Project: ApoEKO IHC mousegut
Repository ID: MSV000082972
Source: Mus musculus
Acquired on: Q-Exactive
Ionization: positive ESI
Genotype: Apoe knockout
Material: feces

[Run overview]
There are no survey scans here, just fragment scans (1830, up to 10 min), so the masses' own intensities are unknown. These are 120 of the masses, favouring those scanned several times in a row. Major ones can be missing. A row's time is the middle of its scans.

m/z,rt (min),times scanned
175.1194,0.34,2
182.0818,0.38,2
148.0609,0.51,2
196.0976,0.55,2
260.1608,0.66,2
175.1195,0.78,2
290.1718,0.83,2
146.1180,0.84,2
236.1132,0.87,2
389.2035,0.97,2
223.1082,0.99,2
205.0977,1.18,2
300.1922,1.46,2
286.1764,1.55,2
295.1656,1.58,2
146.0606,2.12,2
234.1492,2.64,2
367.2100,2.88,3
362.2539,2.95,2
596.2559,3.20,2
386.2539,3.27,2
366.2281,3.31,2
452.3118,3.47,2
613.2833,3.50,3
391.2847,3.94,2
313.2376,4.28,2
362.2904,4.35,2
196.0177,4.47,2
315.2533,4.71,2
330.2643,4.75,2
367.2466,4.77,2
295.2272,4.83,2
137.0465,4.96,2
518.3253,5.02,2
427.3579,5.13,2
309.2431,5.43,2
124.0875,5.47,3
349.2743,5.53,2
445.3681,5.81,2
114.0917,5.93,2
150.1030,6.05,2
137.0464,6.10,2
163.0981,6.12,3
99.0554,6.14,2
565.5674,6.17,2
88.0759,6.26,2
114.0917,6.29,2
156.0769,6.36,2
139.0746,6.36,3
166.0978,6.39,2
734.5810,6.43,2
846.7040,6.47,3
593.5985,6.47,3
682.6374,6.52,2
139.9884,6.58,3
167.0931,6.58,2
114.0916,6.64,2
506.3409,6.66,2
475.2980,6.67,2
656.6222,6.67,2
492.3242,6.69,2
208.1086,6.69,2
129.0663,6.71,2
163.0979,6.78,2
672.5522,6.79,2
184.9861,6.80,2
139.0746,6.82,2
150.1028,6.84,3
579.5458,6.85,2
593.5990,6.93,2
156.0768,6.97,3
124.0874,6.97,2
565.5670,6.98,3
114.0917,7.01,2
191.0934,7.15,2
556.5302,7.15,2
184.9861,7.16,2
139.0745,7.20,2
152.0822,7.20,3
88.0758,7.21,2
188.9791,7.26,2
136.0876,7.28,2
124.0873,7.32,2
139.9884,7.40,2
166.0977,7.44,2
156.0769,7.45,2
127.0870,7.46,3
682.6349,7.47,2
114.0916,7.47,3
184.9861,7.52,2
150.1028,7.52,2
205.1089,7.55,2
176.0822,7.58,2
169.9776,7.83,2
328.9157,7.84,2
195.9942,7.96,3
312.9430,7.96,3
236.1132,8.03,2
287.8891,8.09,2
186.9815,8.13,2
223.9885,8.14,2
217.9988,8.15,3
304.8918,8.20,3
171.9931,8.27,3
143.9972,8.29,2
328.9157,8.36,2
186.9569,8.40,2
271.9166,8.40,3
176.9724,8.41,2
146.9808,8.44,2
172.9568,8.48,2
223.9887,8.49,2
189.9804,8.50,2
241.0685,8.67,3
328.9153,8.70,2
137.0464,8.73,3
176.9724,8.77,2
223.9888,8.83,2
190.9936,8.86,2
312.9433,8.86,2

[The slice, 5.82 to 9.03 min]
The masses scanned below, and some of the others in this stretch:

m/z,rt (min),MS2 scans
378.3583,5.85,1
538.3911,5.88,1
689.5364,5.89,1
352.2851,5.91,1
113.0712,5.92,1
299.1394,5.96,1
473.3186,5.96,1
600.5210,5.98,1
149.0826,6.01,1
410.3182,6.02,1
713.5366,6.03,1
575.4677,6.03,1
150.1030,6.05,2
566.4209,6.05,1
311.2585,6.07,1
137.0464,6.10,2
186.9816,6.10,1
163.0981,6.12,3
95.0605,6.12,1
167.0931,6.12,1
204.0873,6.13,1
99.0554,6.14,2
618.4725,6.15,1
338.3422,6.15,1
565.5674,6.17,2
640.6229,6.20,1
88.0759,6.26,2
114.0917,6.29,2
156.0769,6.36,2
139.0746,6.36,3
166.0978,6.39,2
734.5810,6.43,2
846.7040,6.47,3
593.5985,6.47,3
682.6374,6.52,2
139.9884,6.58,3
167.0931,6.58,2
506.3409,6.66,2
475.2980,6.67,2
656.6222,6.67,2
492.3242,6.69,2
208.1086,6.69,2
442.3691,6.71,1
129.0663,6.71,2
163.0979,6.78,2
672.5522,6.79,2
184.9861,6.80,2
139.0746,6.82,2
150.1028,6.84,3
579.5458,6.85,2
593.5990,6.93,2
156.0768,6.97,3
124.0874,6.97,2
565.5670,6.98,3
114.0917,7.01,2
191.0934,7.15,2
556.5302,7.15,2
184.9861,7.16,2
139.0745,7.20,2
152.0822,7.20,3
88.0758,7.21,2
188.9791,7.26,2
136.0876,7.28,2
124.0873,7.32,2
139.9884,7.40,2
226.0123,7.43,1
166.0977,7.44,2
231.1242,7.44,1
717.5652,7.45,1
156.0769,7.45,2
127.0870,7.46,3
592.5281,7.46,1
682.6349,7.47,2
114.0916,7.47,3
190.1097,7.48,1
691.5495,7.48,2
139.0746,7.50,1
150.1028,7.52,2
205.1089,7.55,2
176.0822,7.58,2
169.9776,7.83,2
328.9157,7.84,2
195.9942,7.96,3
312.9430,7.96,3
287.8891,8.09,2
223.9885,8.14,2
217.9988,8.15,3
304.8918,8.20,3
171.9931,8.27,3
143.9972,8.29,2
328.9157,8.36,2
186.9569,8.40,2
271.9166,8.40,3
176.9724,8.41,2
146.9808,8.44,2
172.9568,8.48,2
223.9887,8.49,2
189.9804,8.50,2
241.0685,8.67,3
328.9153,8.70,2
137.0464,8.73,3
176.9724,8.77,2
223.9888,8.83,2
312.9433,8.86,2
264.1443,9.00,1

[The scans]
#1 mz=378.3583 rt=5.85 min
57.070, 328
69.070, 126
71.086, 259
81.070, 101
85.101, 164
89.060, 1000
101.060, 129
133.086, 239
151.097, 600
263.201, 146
C21H48NO4+; most likely C21H44O4 as [M+NH4]+. No structure assigned. Confidence 0.97.
Peak assignments: 151.097 C6H15O4+; 101.060 C5H9O2+; 85.101 C6H13+; 81.070 C6H9+; 71.086 C5H11+; 69.070 C5H9+; 57.070 C4H9+
Possible structures for C21H44O4 [M+NH4]+ (probability): 48% 2-[2-(2-pentadecoxyethoxy)ethoxy]ethanol, CCCCCCCCCCCCCCCOCCOCCOCCO; 52% none of these

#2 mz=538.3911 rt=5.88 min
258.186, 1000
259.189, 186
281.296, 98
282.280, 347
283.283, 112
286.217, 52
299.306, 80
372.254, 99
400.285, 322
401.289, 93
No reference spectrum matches. Formula candidates: C34H52NO4+, score 0.13.

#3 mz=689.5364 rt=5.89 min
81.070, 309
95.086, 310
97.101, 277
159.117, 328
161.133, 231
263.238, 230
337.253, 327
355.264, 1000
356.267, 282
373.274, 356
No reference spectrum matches. Formula candidates: C42H73O7+, score 0.90. Top candidate: [M+H]+ of C42H72O7. If C42H73O7+: fragment formulas: 373.274 C24H37O3+, 355.264 C24H35O2+, 337.253 C24H33O+, 263.238 C18H31O+, 161.133 C12H17+, 159.117 C12H15+, 97.101 C7H13+, 95.086 C7H11+, 81.070 C6H9+.

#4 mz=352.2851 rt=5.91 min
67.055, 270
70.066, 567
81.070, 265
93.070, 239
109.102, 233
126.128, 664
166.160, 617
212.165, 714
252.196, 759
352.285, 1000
Ion formula C21H38NO3+; adduct and structure open. Confidence 0.98.
Peak assignments: 352.285 C21H38NO3+ precursor; 252.196 C15H26NO2+; 212.165 C12H22NO2+; 166.160 C11H20N+; 126.128 C8H16N+; 109.102 C8H13+; 93.070 C7H9+; 81.070 C6H9+; 70.066 C4H8N+; 67.055 C5H7+

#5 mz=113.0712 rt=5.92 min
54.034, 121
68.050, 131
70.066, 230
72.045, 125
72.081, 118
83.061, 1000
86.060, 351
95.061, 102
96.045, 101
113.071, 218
C5H9N2O+; most likely C5H8N2O as [M+H]+. No structure assigned. Confidence 0.80.
Peak assignments: 113.071 C5H9N2O+ precursor; 96.045 C5H6NO+ (NH3 lost); 95.061 C5H7N2+ (H2O lost); 86.060 C4H8NO+ (HCN lost); 83.061 C4H7N2+ (CH2O lost); 72.045 C3H6NO+ (C2H3N lost); 70.066 C4H8N+ (HNCO lost); 68.050 C4H6N+ (CH3NO lost); 54.034 C3H4N+ (C2H5NO lost)

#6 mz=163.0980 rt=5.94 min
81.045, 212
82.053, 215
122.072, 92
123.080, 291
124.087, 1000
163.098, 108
Ion formula C8H11N4+; adduct and structure open. Confidence 0.94.
Peak assignments: 163.098 C8H11N4+ precursor; 124.087 C6H10N3+ (C2HN lost); 123.080 C6H9N3+•; 122.072 C6H8N3+ (C2H3N lost); 81.045 C4H5N2+ (C4H6N2 lost)

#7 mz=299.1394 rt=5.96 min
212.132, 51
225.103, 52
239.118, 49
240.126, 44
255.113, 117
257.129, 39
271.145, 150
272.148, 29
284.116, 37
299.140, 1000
Best ion formula, uncertain: C17H19N2O3+. Confidence 0.52.
Peak assignments: 299.140 C17H19N2O3+ precursor; 284.116 C16H16N2O3+•; 271.145 C16H19N2O2+ (CO lost); 257.129 C15H17N2O2+ (C2H2O lost); 255.113 C15H15N2O2+ (C2H4O lost); 240.126 C15H16N2O+•; 239.118 C15H15N2O+ (C2H4O2 lost); 225.103 C14H13N2O+ (C3H6O2 lost); 212.132 C14H16N2+•

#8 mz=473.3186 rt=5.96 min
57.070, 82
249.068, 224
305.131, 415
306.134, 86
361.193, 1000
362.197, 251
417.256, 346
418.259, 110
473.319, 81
C29H46O3P+; most likely C29H45O3P as [M+H]+. No structure assigned. Confidence 0.94.
Peak assignments: 473.319 C29H46O3P+ precursor; 417.256 C25H38O3P+ (C4H8 lost); 361.193 C21H30O3P+; 305.131 C17H22O3P+; 249.068 C13H14O3P+; 57.070 C4H9+
Possible structures for C29H45O3P [M+H]+ (probability): 25% CC(C)(C)c1ccc(OP(C)(=O)Oc2ccc(C(C)(C)C)cc2C(C)(C)C)c(C(C)(C)C)c1; 14% bis(2,4-ditert-butylphenyl) methyl phosphite, COP(Oc1ccc(C(C)(C)C)cc1C(C)(C)C)Oc1ccc(C(C)(C)C)cc1C(C)(C)C; 11% Cc1cc(C(C)(C)C)c(OP(O)Oc2ccc(C(C)(C)C)cc2C(C)(C)C)c(C(C)(C)C)c1; 50% none of these

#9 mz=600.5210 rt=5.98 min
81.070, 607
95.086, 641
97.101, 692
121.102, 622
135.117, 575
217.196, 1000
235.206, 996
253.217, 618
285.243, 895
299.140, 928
C35H70NO6+; most likely C35H66O6 as [M+NH4]+. No structure assigned. Confidence 0.84.
Peak assignments: 285.243 C17H33O3+; 253.217 C16H29O2+; 235.206 C16H27O+; 217.196 C16H25+; 135.117 C10H15+; 121.102 C9H13+; 97.101 C7H13+; 95.086 C7H11+; 81.070 C6H9+

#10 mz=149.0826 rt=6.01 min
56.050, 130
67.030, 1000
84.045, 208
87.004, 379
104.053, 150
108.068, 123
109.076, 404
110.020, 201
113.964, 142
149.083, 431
Ion formula C7H9N4+; adduct and structure open. Confidence 0.99.
Peak assignments: 149.083 C7H9N4+ precursor; 109.076 C6H9N2+ (CN2 lost); 108.068 C6H8N2+•; 67.030 C3H3N2+ (C4H6N2 lost); 56.050 C3H6N+ (C4H3N3 lost)
Possible structures for C7H8N4 [M+H]+ (probability): 8% (2,6-dimethylpyrimidin-4-yl)cyanamide, Cc1cc(NC#N)nc(C)n1; 3% Cc1nc(C)nc(CC#N)n1 (in silico); 89% none of these

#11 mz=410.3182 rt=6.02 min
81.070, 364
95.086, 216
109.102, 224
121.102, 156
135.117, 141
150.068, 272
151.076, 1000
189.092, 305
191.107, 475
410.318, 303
Level 4: C28H42O2+.
Peak assignments: 410.318 C28H42O2+ precursor; 191.107 C12H15O2+; 189.092 C12H13O2+; 151.076 C9H11O2+; 150.068 C9H10O2+•; 135.117 C10H15+; 121.102 C9H13+; 109.102 C8H13+; 95.086 C7H11+; 81.070 C6H9+

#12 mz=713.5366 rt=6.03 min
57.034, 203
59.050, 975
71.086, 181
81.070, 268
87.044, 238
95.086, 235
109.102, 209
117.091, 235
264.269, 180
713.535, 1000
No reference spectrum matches. Formula: undetermined. Fragments with one fitting formula: 117.091 C6H13O2+, 109.102 C8H13+, 95.086 C7H11+, 87.044 C4H7O2+, 81.070 C6H9+, 71.086 C5H11+, 59.050 C3H7O+, 57.034 C3H5O+.

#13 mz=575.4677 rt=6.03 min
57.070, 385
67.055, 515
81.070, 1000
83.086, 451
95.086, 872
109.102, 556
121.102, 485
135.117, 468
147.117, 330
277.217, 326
Best ion formula, uncertain: C36H63O5+. Confidence 0.86.
Peak assignments: 277.217 C18H29O2+; 147.117 C11H15+; 135.117 C10H15+; 121.102 C9H13+; 109.102 C8H13+; 95.086 C7H11+; 83.086 C6H11+; 81.070 C6H9+; 67.055 C5H7+; 57.070 C4H9+

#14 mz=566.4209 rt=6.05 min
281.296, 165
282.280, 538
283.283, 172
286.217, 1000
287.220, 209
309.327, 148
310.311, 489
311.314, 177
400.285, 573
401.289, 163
Best ion formula, uncertain: C36H56NO4+. Confidence 0.62.
Peak assignments: 400.285 C25H38NO3+; 310.311 C20H40NO+; 286.217 C19H28NO+; 282.280 C18H36NO+

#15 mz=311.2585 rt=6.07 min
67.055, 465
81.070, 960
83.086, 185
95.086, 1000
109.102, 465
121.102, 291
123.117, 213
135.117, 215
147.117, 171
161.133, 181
Ion formula C19H35O3+; adduct and structure open. Confidence 1.00.
Peak assignments: 161.133 C12H17+; 147.117 C11H15+; 135.117 C10H15+; 123.117 C9H15+; 121.102 C9H13+; 109.102 C8H13+; 95.086 C7H11+; 83.086 C6H11+; 81.070 C6H9+; 67.055 C5H7+

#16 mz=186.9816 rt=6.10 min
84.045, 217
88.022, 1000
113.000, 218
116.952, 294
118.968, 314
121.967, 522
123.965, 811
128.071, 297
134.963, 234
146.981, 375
Reads as inorganic or metal-containing ion. This scan alone may not settle the call. Confidence 0.76.

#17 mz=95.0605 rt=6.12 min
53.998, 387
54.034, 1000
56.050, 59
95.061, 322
Ion formula C5H7N2+; adduct and structure open. Confidence 1.00.
Peak assignments: 95.061 C5H7N2+ precursor; 56.050 C3H6N+ (C2HN lost); 54.034 C3H4N+ (C2H3N lost)

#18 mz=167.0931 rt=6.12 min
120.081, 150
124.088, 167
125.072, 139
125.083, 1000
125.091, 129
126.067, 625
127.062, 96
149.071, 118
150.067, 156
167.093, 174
Ion formula C7H11N4O+; adduct and structure open. Confidence 0.96.
Peak assignments: 167.093 C7H11N4O+ precursor; 150.067 C7H8N3O+ (NH3 lost); 127.062 C4H7N4O+ (C3H4 lost); 126.067 C5H8N3O+ (C2H3N lost); 125.083 C5H9N4+ (C2H2O lost); 125.072 C6H9N2O+ (CH2N2 lost); 124.088 C6H10N3+ (HNCO lost)

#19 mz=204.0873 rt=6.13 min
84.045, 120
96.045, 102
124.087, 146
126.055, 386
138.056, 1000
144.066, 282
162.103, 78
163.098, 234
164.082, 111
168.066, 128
Ion formula C8H14NO5+; adduct and structure open. Confidence 1.00.
Peak assignments: 168.066 C8H10NO3+ (2 H2O lost); 144.066 C6H10NO3+ (C2H4O2 lost); 138.056 C7H8NO2+; 126.055 C6H8NO2+ (C2H6O3 lost); 96.045 C5H6NO+; 84.045 C4H6NO+
Possible structures for C8H15NO6 [M+H-H2O]+ (probability): 26% N-acetylglucosamine, CC(=O)NC1C(O)OC(CO)C(O)C1O; 8% N-Acetyl-D-Mannosamine, CC(=O)NC(C=O)C(O)C(O)C(O)CO; 66% none of these

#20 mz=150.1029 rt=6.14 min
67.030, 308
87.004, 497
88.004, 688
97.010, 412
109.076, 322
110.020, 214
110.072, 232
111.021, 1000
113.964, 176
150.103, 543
Best ion formula, uncertain: C8H12N3+. This spectrum alone may not be enough to confirm it. Some main peaks are unassigned, so the spectrum may be mixed.

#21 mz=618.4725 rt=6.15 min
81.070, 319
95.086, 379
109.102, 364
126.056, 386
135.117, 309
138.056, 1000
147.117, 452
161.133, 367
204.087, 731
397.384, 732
Tentatively CCC(CCC(C)C1CCC2C3CC=C4CC(OC5OC(CO)C(O)C(O)C5NC(C)=O)CCC4(C)C3CCC12C)C(C)C or a related isomer (C37H63NO6, [M+H]+). Confidence 0.51.
Peak assignments: 397.384 C29H49+; 204.087 C8H14NO5+; 161.133 C12H17+; 147.117 C11H15+; 138.056 C7H8NO2+; 135.117 C10H15+; 126.056 C6H8NO2+; 109.102 C8H13+; 95.086 C7H11+; 81.070 C6H9+
Possible structures for C37H63NO6 [M+H]+ (probability): 35% CCC(CCC(C)C1CCC2C3CC=C4CC(OC5OC(CO)C(O)C(O)C5NC(C)=O)CCC4(C)C3CCC12C)C(C)C; 65% none of these

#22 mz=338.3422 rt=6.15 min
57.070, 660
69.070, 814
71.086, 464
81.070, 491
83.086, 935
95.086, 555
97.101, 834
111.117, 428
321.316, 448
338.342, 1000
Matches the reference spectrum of FA 22:1 amide: C22H43NO, ion [M+H]+.
Peak assignments: 338.342 C22H44NO+ precursor; 321.316 C22H41O+ (NH3 lost); 111.117 C8H15+; 97.101 C7H13+; 95.086 C7H11+; 83.086 C6H11+; 81.070 C6H9+; 71.086 C5H11+; 69.070 C5H9+; 57.070 C4H9+

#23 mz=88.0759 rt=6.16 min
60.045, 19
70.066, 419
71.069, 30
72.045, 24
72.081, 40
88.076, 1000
Ion formula C4H10NO+; adduct and structure open. Confidence 1.00.
Peak assignments: 88.076 C4H10NO+ precursor; 72.045 C3H6NO+ (CH4 lost); 70.066 C4H8N+ (H2O lost); 60.045 C2H6NO+ (C2H4 lost)

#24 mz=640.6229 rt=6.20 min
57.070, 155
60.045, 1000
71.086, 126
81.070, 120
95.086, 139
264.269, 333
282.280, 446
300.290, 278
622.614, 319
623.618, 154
C40H82NO4+; most likely C40H81NO4 as [M+H]+. No structure assigned. Confidence 0.99.
Peak assignments: 622.614 C40H80NO3+ (H2O lost); 300.290 C18H38NO2+; 282.280 C18H36NO+; 264.269 C18H34N+; 95.086 C7H11+; 81.070 C6H9+; 71.086 C5H11+; 60.045 C2H6NO+; 57.070 C4H9+

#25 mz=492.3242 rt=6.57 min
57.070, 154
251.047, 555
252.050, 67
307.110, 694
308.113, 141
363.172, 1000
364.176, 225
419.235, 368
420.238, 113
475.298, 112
[M+NH4]+ of C28H43O4P; best candidate, uncertain: bis(2,4-ditert-butylphenyl) hydrogen phosphate, CC(C)(C)c1ccc(OP(=O)(O)Oc2ccc(C(C)(C)C)cc2C(C)(C)C)c(C(C)(C)C)c1. Confidence 0.64.
Peak assignments: 475.298 C28H44O4P+ (NH3 lost); 419.235 C24H36O4P+ (C4H11N lost); 363.172 C20H28O4P+; 307.110 C16H20O4P+; 251.047 C12H12O4P+; 57.070 C4H9+
Possible structures for C28H43O4P [M+NH4]+ (probability): 64% bis(2,4-ditert-butylphenyl) hydrogen phosphate, CC(C)(C)c1ccc(OP(=O)(O)Oc2ccc(C(C)(C)C)cc2C(C)(C)C)c(C(C)(C)C)c1; 4% bis(2,6-ditert-butylphenyl) hydrogen phosphate, CC(C)(C)c1cccc(C(C)(C)C)c1OP(=O)(O)Oc1c(C(C)(C)C)cccc1C(C)(C)C; 3% bis(3,5-ditert-butylphenyl) hydrogen phosphate, CC(C)(C)c1cc(OP(=O)(O)Oc2cc(C(C)(C)C)cc(C(C)(C)C)c2)cc(C(C)(C)C)c1; 29% none of these

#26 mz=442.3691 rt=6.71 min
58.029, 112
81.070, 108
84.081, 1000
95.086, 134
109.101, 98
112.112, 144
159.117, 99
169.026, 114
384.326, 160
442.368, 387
C29H48NO2+; most likely C29H47NO2 as [M+H]+. No structure assigned. Confidence 0.79.
Peak assignments: 442.368 C29H48NO2+ precursor; 384.326 C26H42NO+ (C3H6O lost); 159.117 C12H15+; 112.112 C7H14N+; 109.101 C8H13+; 95.086 C7H11+; 84.081 C5H10N+; 81.070 C6H9+; 58.029 C2H4NO+
Possible structures for C29H47NO2 [M+H]+ (probability): 15% COC1CCC2(C)C(CCC3C4CCC5(CC(C)=C4CC32)OC2CC(C)CNC2C5C)C1; 10% CC(CC1CCCCN(C)C1=O)C1CCC2C3CC=C4CC(O)CCC4(C)C3CCC12C; 6% CCN1CCCC(CC(C)C2CCC3C4CC=C5CC(O)CCC5(C)C4CCC23C)C1=O; 4% CC1=C2CC3C(CCC4CC(C)CCC43C)C2CCC2(C1)OC1CC(C)CN(O)C1C2C; 3% CC(=O)OC1CCC2(C)C(=CCC3C2CCC2(C)C(C(C)C4CCC(C)CN4)CCC32)C1 (in silico); 62% none of these

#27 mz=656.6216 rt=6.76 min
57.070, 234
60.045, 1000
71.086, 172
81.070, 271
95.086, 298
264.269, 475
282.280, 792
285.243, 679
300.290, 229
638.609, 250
A weak lead: Cer 40:0;O4, C40H81NO5, [M+H]+. Confidence 0.56.
Peak assignments: 638.609 C40H80NO4+ (H2O lost); 300.290 C18H38NO2+; 285.243 C17H33O3+; 282.280 C18H36NO+; 264.269 C18H34N+; 95.086 C7H11+; 81.070 C6H9+; 71.086 C5H11+; 60.045 C2H6NO+; 57.070 C4H9+

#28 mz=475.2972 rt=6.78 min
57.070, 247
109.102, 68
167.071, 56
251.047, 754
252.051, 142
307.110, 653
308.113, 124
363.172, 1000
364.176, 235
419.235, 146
This mass peaks at the same time as that of scan 25, and together they fit one molecule, C28H43O4P, as [M+NH4]+ there and [M+H]+ here. The ion is then C28H44O4P+.
Peak assignments: 419.235 C24H36O4P+ (C4H8 lost); 363.172 C20H28O4P+; 307.110 C16H20O4P+; 251.047 C12H12O4P+; 109.102 C8H13+; 57.070 C4H9+

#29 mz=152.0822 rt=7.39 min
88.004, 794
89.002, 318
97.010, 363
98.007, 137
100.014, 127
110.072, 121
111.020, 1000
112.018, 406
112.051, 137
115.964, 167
Best ion formula, uncertain: C7H10N3O+. May be an in-source fragment. Some main peaks are unassigned, so the spectrum may be mixed.

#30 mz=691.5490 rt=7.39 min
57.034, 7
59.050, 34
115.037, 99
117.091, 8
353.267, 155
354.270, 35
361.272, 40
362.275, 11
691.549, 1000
C40H76NaO7+; most likely C40H76O7 as [M+Na]+. No structure assigned. Confidence 0.73.
Peak assignments: 691.549 C40H76NaO7+ precursor; 361.272 C21H38NaO3+; 353.267 C19H38NaO4+; 117.091 C6H13O2+; 115.037 C3H8NaO3+; 59.050 C3H7O+; 57.034 C3H5O+

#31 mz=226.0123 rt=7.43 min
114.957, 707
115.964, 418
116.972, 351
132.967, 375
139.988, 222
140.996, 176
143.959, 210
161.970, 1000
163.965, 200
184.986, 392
Reads as inorganic or metal-containing ion. Confidence 0.80.

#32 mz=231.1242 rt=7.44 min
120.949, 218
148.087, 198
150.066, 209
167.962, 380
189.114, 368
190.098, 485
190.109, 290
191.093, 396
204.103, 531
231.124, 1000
Ion formula C12H15N4O+; adduct and structure open. Another ion of the same compound would help confirm this. Confidence 0.91.
Peak assignments: 231.124 C12H15N4O+ precursor; 191.093 C9H11N4O+ (C3H4 lost); 190.098 C10H12N3O+ (C2H3N lost); 189.114 C10H13N4+ (C2H2O lost); 150.066 C7H8N3O+ (C5H7N lost); 148.087 C8H10N3+ (C4H5NO lost)

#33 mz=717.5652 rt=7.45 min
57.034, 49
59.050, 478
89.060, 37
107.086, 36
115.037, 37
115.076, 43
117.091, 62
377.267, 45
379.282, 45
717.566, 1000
Best ion formula, uncertain: C42H78NaO7+.
Peak assignments: 717.566 C42H78NaO7+ precursor; 379.282 C21H40NaO4+; 377.267 C21H38NaO4+; 117.091 C6H13O2+; 115.076 C6H11O2+; 115.037 C3H8NaO3+; 107.086 C8H11+; 59.050 C3H7O+; 57.034 C3H5O+

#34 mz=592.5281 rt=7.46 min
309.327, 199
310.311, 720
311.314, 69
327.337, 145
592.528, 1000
Likely the lipid Cer 35:0;O3 (C35H71NO4, [M+Na]+). Another ion of the same compound would help confirm this. Confidence 0.89.
Peak assignments: 592.528 C35H71NNaO4+ precursor; 310.311 C20H40NO+

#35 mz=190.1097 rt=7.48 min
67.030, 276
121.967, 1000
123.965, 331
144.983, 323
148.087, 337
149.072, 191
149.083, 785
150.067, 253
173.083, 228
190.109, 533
Best ion formula, uncertain: C9H12N5+. Confidence 0.59.
Peak assignments: 190.109 C9H12N5+ precursor; 173.083 C9H9N4+ (NH3 lost); 149.083 C7H9N4+ (C2H3N lost); 148.087 C8H10N3+ (CH2N2 lost); 67.030 C3H3N2+

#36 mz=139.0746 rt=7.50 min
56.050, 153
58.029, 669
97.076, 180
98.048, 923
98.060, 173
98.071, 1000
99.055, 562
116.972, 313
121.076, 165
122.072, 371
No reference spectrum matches. Formula: undetermined. Fragments with one fitting formula: 122.072 C6H8N3+, 99.055 C4H7N2O+, 98.071 C4H8N3+, 98.060 C5H8NO+, 97.076 C5H9N2+.

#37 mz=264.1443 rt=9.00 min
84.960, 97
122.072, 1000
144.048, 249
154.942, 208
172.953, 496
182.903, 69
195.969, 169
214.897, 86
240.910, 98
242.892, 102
Best ion formula, uncertain: C11H22NO6+. This spectrum alone may not be enough to confirm it. Some main peaks are unassigned, so the spectrum may be mixed.

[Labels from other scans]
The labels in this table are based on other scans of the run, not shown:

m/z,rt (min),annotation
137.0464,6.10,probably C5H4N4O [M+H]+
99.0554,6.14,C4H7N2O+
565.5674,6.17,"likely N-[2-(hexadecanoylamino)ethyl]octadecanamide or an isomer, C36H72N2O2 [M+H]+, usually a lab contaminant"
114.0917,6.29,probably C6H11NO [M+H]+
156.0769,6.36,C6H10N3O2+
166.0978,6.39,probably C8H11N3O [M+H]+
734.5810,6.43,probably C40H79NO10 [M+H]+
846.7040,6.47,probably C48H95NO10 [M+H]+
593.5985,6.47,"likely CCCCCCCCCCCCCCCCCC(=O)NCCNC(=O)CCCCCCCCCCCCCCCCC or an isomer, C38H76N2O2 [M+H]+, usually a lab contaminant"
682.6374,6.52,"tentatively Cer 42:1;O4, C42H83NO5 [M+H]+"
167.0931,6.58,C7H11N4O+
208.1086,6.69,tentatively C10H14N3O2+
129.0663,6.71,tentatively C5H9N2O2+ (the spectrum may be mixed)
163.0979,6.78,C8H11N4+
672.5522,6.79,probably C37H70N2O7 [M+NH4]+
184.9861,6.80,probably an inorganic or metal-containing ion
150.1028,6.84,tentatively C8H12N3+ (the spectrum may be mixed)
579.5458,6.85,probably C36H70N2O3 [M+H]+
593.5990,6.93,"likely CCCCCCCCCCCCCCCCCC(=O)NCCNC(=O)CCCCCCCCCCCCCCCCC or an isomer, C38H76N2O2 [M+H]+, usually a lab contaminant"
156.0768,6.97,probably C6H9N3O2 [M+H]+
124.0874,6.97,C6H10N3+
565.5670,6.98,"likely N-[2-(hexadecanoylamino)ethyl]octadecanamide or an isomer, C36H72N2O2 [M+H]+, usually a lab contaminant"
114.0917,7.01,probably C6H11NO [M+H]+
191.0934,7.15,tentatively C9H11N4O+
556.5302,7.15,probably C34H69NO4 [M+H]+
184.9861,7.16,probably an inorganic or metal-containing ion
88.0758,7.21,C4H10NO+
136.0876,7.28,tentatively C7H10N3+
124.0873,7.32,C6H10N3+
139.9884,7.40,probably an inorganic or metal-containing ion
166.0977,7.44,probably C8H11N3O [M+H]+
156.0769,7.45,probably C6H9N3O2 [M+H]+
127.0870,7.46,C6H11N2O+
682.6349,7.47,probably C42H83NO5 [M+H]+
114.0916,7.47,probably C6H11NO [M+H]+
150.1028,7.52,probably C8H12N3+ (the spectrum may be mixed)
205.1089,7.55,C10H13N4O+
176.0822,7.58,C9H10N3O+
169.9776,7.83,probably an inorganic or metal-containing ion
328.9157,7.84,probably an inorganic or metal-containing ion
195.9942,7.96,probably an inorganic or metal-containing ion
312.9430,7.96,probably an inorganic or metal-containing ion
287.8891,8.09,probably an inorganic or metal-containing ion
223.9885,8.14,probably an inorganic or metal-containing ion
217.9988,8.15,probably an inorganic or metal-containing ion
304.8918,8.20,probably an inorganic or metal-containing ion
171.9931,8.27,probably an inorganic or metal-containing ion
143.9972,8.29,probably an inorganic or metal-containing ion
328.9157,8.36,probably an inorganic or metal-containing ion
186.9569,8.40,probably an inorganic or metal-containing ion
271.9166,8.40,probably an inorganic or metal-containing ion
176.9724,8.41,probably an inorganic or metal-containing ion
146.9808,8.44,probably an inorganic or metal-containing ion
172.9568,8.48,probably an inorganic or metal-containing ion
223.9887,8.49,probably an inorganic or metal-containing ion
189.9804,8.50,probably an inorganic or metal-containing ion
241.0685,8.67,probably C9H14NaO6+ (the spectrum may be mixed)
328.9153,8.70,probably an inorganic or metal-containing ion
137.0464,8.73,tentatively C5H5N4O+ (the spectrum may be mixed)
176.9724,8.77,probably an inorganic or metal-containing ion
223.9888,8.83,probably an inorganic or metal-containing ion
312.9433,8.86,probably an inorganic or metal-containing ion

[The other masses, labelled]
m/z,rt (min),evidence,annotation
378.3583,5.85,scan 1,probably C21H44O4 [M+NH4]+
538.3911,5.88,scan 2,unknown
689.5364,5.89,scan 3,unknown
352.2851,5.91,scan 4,C21H38NO3+
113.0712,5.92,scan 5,probably C5H8N2O [M+H]+
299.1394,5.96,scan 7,tentatively C17H19N2O3+
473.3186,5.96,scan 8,probably C29H45O3P [M+H]+
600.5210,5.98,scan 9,probably C35H66O6 [M+NH4]+
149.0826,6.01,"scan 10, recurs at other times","C7H9N4+ (perhaps background, or a peak's tail)"
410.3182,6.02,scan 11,C28H42O2+
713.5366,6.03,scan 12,unknown
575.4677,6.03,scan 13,tentatively C36H63O5+
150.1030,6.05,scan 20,tentatively C8H12N3+ (the spectrum may be mixed)
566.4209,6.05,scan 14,tentatively C36H56NO4+
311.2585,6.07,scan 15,C19H35O3+
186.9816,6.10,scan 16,probably an inorganic or metal-containing ion
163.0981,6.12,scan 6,C8H11N4+
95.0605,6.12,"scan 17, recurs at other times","C5H7N2+ (perhaps background, or a peak's tail)"
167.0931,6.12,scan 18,C7H11N4O+
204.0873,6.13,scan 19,C8H14NO5+
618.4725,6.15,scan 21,"tentatively CCC(CCC(C)C1CCC2C3CC=C4CC(OC5OC(CO)C(O)C(O)C5NC(C)=O)CCC4(C)C3CCC12C)C(C)C or an isomer, C37H63NO6 [M+H]+"
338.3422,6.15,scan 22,"putatively FA 22:1 amide, C22H43NO [M+H]+, usually a lab contaminant"
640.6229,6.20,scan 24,probably C40H81NO4 [M+H]+
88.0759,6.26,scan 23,C4H10NO+
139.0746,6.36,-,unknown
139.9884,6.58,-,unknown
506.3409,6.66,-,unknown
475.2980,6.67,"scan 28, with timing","probably [M+H]+ of the molecule that gives 492.3242 (C28H43O4P), usually a lab contaminant"
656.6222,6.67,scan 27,"tentatively Cer 40:0;O4, C40H81NO5 [M+H]+"
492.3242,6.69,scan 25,"tentatively bis(2,4-ditert-butylphenyl) hydrogen phosphate, C28H43O4P [M+NH4]+, usually a lab contaminant"
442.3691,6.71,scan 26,probably C29H47NO2 [M+H]+
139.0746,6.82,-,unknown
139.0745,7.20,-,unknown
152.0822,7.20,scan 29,tentatively C7H10N3O+ (the spectrum may be mixed)
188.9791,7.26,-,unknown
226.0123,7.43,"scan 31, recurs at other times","probably an inorganic or metal-containing ion (perhaps background, or a peak's tail)"
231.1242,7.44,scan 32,probably C12H15N4O+
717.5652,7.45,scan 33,tentatively C42H78NaO7+
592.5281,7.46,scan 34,"likely Cer 35:0;O3, C35H71NO4 [M+Na]+"
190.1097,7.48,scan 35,tentatively C9H12N5+
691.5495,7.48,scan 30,probably C40H76O7 [M+Na]+
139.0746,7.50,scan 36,unknown
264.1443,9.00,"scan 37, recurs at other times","tentatively C11H22NO6+ (the spectrum may be mixed) (perhaps background, or a peak's tail)"

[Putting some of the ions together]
- At 6.69 min, 2 masses probably come from one molecule, tentatively bis(2,4-ditert-butylphenyl) hydrogen phosphate (C28H43O4P), usually a lab contaminant: 492.3242 [M+NH4]+ and 475.2980 [M+H]+.